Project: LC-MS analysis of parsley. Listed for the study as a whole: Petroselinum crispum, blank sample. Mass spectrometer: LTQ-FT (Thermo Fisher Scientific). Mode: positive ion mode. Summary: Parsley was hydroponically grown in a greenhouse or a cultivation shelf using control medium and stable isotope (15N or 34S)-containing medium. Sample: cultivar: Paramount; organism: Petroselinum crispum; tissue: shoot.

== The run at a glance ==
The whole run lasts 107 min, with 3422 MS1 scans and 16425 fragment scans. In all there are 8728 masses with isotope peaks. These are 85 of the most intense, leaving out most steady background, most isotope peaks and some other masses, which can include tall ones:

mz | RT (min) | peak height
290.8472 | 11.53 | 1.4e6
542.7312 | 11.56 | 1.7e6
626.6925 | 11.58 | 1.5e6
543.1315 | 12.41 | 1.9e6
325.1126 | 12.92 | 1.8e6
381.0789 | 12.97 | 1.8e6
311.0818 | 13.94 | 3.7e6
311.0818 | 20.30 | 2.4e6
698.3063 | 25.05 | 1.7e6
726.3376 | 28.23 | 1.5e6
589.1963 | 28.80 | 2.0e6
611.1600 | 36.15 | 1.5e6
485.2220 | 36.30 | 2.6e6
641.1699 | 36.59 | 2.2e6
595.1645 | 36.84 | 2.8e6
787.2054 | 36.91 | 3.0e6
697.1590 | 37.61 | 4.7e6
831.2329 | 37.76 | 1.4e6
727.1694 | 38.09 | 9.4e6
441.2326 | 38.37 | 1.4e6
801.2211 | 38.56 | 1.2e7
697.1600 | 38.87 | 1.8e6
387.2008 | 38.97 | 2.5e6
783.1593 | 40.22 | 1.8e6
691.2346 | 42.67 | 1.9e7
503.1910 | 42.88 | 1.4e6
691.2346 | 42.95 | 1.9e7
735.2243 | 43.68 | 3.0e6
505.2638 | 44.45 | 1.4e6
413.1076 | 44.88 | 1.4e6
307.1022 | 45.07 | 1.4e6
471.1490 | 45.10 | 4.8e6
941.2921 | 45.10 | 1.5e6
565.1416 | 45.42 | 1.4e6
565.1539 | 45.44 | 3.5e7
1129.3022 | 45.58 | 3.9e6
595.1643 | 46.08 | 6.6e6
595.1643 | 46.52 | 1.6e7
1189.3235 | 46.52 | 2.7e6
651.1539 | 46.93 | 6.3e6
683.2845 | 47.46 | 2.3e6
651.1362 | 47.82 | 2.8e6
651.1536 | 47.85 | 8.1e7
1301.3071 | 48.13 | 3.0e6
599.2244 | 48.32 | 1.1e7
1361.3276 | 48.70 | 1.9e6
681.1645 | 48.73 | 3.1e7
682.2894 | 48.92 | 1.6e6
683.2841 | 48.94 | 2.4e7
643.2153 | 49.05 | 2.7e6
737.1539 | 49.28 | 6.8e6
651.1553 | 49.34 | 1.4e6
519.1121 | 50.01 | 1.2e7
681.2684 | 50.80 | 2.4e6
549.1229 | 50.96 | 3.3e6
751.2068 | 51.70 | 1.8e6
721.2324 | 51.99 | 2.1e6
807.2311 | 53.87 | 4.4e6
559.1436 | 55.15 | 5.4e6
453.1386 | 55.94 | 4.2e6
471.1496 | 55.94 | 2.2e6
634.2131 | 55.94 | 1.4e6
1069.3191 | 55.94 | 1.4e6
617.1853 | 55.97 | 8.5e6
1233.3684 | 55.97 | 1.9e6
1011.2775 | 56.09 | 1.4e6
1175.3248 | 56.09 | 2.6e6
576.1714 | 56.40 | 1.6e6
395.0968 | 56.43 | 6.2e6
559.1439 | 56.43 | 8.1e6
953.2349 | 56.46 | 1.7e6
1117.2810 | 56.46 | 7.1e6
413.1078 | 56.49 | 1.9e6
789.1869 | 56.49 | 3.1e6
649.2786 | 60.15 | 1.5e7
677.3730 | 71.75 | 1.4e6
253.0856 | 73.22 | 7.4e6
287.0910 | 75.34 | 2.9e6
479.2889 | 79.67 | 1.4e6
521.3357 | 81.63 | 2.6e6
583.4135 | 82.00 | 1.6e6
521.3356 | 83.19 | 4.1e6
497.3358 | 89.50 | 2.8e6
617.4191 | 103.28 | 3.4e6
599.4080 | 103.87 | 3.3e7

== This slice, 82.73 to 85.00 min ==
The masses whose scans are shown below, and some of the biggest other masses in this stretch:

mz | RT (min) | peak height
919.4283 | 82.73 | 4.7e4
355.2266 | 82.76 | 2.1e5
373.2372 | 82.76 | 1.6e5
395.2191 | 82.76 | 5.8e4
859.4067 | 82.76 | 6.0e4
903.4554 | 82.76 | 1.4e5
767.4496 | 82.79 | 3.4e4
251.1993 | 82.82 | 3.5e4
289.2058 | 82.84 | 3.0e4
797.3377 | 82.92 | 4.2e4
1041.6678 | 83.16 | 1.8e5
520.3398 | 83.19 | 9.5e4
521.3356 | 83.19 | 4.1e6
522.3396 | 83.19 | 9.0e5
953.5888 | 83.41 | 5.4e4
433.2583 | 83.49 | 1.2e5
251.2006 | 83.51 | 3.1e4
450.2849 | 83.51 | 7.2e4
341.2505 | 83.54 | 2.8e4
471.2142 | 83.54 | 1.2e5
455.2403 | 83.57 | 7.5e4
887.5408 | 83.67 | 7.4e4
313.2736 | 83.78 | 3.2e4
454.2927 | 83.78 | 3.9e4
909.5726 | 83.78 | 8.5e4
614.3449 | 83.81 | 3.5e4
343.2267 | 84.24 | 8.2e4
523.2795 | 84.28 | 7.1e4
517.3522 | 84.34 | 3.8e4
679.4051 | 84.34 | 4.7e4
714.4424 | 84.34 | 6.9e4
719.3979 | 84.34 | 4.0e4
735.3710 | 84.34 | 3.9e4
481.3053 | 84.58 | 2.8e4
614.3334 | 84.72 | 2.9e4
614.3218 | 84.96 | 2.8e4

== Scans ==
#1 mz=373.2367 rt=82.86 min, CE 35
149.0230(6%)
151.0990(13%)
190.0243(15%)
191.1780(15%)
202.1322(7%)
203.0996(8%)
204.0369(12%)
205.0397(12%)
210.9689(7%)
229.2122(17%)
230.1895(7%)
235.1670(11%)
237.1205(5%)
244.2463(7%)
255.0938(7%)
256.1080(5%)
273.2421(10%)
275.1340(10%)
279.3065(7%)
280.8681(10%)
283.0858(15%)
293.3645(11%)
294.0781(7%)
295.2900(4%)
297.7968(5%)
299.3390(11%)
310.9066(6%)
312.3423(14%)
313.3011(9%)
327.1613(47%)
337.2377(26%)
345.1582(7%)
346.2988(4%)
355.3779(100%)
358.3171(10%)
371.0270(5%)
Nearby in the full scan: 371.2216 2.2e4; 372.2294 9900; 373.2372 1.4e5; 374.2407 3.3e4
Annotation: Ion formula probably C23H33O4+. Another ion of the same compound would help confirm this. Some main peaks are unassigned, so the spectrum may be mixed.

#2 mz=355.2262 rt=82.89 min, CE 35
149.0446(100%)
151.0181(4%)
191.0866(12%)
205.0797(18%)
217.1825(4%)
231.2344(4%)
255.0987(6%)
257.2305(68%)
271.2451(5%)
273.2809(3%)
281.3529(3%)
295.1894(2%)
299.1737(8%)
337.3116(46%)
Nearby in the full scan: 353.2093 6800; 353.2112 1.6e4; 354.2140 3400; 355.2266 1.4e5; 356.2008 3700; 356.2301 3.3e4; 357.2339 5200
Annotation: Ion formula probably C23H31O3+. A better scan would help confirm this. Some main peaks are unassigned, so the spectrum may be mixed.

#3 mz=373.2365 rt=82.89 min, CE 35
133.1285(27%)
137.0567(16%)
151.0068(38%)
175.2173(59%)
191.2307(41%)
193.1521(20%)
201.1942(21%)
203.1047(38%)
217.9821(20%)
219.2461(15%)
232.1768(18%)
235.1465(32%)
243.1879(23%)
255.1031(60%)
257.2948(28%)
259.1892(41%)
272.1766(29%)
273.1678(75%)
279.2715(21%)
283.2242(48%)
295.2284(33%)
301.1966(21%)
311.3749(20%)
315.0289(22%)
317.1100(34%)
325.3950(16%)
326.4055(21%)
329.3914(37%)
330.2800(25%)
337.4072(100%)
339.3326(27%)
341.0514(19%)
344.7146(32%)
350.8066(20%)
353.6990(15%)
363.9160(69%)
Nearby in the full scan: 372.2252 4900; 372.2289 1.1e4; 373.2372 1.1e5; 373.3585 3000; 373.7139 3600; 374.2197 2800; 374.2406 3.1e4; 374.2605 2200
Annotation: Ion formula probably C23H33O4+. Another ion of the same compound would help confirm this. Some main peaks are unassigned, so the spectrum may be mixed.

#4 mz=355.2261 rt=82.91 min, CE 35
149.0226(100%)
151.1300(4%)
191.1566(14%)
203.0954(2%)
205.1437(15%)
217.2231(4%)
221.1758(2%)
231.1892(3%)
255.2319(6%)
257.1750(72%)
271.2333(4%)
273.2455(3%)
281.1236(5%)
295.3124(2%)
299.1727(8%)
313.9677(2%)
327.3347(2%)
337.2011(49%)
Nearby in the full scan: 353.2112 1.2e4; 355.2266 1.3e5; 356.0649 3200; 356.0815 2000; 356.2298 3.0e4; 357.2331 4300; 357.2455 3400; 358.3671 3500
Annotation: Ion formula probably C23H31O3+. A better scan would help confirm this. Some main peaks are unassigned, so the spectrum may be mixed.

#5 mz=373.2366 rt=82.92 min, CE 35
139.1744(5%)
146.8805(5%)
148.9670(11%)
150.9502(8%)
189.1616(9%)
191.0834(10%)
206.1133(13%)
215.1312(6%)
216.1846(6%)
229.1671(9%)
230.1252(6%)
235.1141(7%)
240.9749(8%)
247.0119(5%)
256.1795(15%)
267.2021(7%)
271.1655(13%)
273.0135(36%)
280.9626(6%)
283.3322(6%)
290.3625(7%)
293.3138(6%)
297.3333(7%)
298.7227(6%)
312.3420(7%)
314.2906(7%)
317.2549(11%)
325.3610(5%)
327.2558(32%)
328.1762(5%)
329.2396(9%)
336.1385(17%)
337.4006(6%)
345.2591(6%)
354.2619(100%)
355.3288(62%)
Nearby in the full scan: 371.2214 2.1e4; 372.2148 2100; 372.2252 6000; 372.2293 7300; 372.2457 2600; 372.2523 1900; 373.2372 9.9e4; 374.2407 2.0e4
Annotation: Ion formula probably C23H33O4+. Another ion of the same compound would help confirm this. Some main peaks are unassigned, so the spectrum may be mixed.

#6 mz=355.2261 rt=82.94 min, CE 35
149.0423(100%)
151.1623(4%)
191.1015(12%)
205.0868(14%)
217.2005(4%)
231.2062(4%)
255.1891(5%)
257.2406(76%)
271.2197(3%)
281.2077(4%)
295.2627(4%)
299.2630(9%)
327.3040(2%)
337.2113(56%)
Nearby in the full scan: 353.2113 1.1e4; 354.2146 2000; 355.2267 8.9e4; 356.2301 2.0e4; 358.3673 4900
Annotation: Ion formula probably C23H31O3+. A better scan would help confirm this. Some main peaks are unassigned, so the spectrum may be mixed.

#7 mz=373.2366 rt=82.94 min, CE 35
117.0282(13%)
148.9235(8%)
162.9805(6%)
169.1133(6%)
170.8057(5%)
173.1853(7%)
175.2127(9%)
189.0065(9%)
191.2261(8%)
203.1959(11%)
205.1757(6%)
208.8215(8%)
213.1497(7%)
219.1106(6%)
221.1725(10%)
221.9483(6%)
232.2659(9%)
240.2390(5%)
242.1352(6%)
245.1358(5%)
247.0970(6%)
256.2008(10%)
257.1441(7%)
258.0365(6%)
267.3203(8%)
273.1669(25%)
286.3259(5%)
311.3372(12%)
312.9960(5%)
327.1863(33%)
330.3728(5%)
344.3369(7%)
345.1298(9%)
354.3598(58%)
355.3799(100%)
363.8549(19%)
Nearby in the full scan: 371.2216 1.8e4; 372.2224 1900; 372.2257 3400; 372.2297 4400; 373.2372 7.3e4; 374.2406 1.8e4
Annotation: Ion formula probably C23H33O4+. Another ion of the same compound would help confirm this. Some main peaks are unassigned, so the spectrum may be mixed.

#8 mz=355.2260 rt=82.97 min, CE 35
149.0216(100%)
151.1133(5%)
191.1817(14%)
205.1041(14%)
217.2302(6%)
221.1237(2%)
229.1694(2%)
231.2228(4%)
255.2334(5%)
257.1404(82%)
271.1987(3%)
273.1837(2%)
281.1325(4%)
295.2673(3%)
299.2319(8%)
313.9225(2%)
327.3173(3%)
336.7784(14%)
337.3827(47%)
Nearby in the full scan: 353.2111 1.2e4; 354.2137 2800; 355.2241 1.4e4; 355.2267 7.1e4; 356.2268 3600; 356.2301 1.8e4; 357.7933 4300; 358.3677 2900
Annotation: Ion formula probably C23H31O3+. A better scan would help confirm this. Some main peaks are unassigned, so the spectrum may be mixed.

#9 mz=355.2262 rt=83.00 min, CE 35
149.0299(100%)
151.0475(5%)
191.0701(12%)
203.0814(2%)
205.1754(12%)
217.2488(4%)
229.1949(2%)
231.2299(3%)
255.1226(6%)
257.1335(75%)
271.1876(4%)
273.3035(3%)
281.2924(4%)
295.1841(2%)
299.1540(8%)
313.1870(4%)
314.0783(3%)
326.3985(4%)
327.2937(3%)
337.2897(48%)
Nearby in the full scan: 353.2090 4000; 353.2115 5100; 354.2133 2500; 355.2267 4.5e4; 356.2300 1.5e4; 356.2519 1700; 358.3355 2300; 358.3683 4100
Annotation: Ion formula probably C23H31O3+. A better scan would help confirm this. Some main peaks are unassigned, so the spectrum may be mixed.

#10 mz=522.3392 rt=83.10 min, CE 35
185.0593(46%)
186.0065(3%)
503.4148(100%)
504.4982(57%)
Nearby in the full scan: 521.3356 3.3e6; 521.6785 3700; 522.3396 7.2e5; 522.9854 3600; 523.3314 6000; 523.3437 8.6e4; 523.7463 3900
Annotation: Ion formula probably C26H51NO7P+. What was isolated is the M+2 isotope of that ion.

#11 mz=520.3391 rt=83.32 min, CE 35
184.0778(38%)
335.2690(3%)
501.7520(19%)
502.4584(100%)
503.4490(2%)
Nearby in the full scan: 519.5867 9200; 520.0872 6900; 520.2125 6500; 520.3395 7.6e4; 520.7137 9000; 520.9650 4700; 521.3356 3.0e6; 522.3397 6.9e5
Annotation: Ion formula probably C26H51NO7P+. Some main peaks are unassigned, so the spectrum may be mixed.

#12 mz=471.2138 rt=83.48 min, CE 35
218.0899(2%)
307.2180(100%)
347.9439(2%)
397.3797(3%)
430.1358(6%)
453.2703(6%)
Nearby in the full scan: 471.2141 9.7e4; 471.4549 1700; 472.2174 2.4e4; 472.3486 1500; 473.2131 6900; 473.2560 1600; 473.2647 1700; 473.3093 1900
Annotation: Ranked ion formulas (unconfirmed): C23H36O8P+ 0.26; C25H31N2O7+ 0.08.

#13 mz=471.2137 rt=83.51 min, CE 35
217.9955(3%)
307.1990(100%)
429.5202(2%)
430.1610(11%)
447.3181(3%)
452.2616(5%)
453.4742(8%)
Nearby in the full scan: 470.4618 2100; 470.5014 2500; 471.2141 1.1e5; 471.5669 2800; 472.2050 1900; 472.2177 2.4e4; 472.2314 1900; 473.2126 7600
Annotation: Ranked ion formulas (unconfirmed): C25H31N2O7+ 0.08.

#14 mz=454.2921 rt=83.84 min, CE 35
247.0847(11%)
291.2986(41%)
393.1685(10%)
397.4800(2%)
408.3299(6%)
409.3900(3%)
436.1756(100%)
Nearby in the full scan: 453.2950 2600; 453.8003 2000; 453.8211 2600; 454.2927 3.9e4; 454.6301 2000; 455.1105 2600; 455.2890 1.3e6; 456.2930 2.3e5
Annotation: Ion formula probably C21H45NO7P+. A better scan would help confirm this. Some main peaks are unassigned, so the spectrum may be mixed.

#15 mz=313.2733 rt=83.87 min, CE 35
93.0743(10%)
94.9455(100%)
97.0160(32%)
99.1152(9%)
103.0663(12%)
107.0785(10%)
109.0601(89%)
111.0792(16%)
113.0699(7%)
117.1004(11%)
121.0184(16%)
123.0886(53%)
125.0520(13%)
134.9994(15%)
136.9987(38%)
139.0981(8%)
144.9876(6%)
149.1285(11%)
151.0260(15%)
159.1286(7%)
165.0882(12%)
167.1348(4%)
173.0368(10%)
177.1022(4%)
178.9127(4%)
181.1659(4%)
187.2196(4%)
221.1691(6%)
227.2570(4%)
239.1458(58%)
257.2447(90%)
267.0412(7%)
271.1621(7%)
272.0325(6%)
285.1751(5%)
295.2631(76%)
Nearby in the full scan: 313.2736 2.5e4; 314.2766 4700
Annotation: Precursor loses H2O to 295.2631. Ion formula probably C19H37O3+. Some main peaks are unassigned, so the spectrum may be mixed.

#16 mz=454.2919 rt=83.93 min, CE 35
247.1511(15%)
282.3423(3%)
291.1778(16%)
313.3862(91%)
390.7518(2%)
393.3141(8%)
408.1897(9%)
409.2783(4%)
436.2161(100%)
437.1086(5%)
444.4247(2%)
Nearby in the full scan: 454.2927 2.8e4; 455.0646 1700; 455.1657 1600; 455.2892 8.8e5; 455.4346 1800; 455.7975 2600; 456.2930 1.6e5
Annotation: Ion formula probably C21H45NO7P+. A better scan would help confirm this. Some main peaks are unassigned, so the spectrum may be mixed.

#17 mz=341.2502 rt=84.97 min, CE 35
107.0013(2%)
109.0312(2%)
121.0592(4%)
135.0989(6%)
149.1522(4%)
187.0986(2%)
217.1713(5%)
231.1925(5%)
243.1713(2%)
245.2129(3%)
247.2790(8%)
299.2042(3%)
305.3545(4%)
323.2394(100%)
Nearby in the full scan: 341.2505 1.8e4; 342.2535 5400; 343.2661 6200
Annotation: Precursor loses H2O to 323.2394. Ranked ion formulas (unconfirmed): C20H37O2S+ 0.08.

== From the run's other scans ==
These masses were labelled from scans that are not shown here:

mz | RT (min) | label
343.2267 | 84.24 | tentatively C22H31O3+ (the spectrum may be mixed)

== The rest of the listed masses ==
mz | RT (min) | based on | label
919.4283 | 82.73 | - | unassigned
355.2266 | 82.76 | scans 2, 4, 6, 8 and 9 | tentatively C23H31O3+ (the spectrum may be mixed)
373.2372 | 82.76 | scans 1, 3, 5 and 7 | tentatively C23H33O4+ (the spectrum may be mixed), which with 395.2191 and 767.4496 fits [M+H]+ of C23H32O4
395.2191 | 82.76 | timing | probably [M+Na]+ of the molecule that gives 373.2372 (tentatively C23H32O4)
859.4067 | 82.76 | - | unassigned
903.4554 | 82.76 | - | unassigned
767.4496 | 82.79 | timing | probably [2M+Na]+ of the molecule that gives 373.2372 (tentatively C23H32O4)
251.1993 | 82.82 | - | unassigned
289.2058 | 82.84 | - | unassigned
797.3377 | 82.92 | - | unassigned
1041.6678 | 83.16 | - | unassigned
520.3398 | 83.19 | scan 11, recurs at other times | tentatively C26H51NO7P+ (the spectrum may be mixed) (perhaps background, or a peak's tail)
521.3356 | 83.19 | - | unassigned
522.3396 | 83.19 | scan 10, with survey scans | probably an isotope peak of 521.3356
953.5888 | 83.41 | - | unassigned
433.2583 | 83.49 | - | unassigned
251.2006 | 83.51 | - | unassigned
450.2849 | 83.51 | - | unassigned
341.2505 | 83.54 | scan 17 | unassigned
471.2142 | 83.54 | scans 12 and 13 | unassigned
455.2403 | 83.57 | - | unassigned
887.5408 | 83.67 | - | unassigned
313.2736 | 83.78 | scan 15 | tentatively C19H37O3+ (the spectrum may be mixed)
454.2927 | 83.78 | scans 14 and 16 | tentatively C21H45NO7P+ (the spectrum may be mixed)
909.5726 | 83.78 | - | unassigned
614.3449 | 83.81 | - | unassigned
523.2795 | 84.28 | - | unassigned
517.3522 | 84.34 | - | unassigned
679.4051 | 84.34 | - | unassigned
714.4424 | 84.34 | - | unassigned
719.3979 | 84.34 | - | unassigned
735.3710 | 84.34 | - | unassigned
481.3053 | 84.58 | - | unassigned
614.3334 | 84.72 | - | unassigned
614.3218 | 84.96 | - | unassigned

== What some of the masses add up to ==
- At 82.76 min, 3 masses probably come from one molecule, C23H32O4: 373.2372 [M+H]+, 395.2191 [M+Na]+ and 767.4496 [2M+Na]+.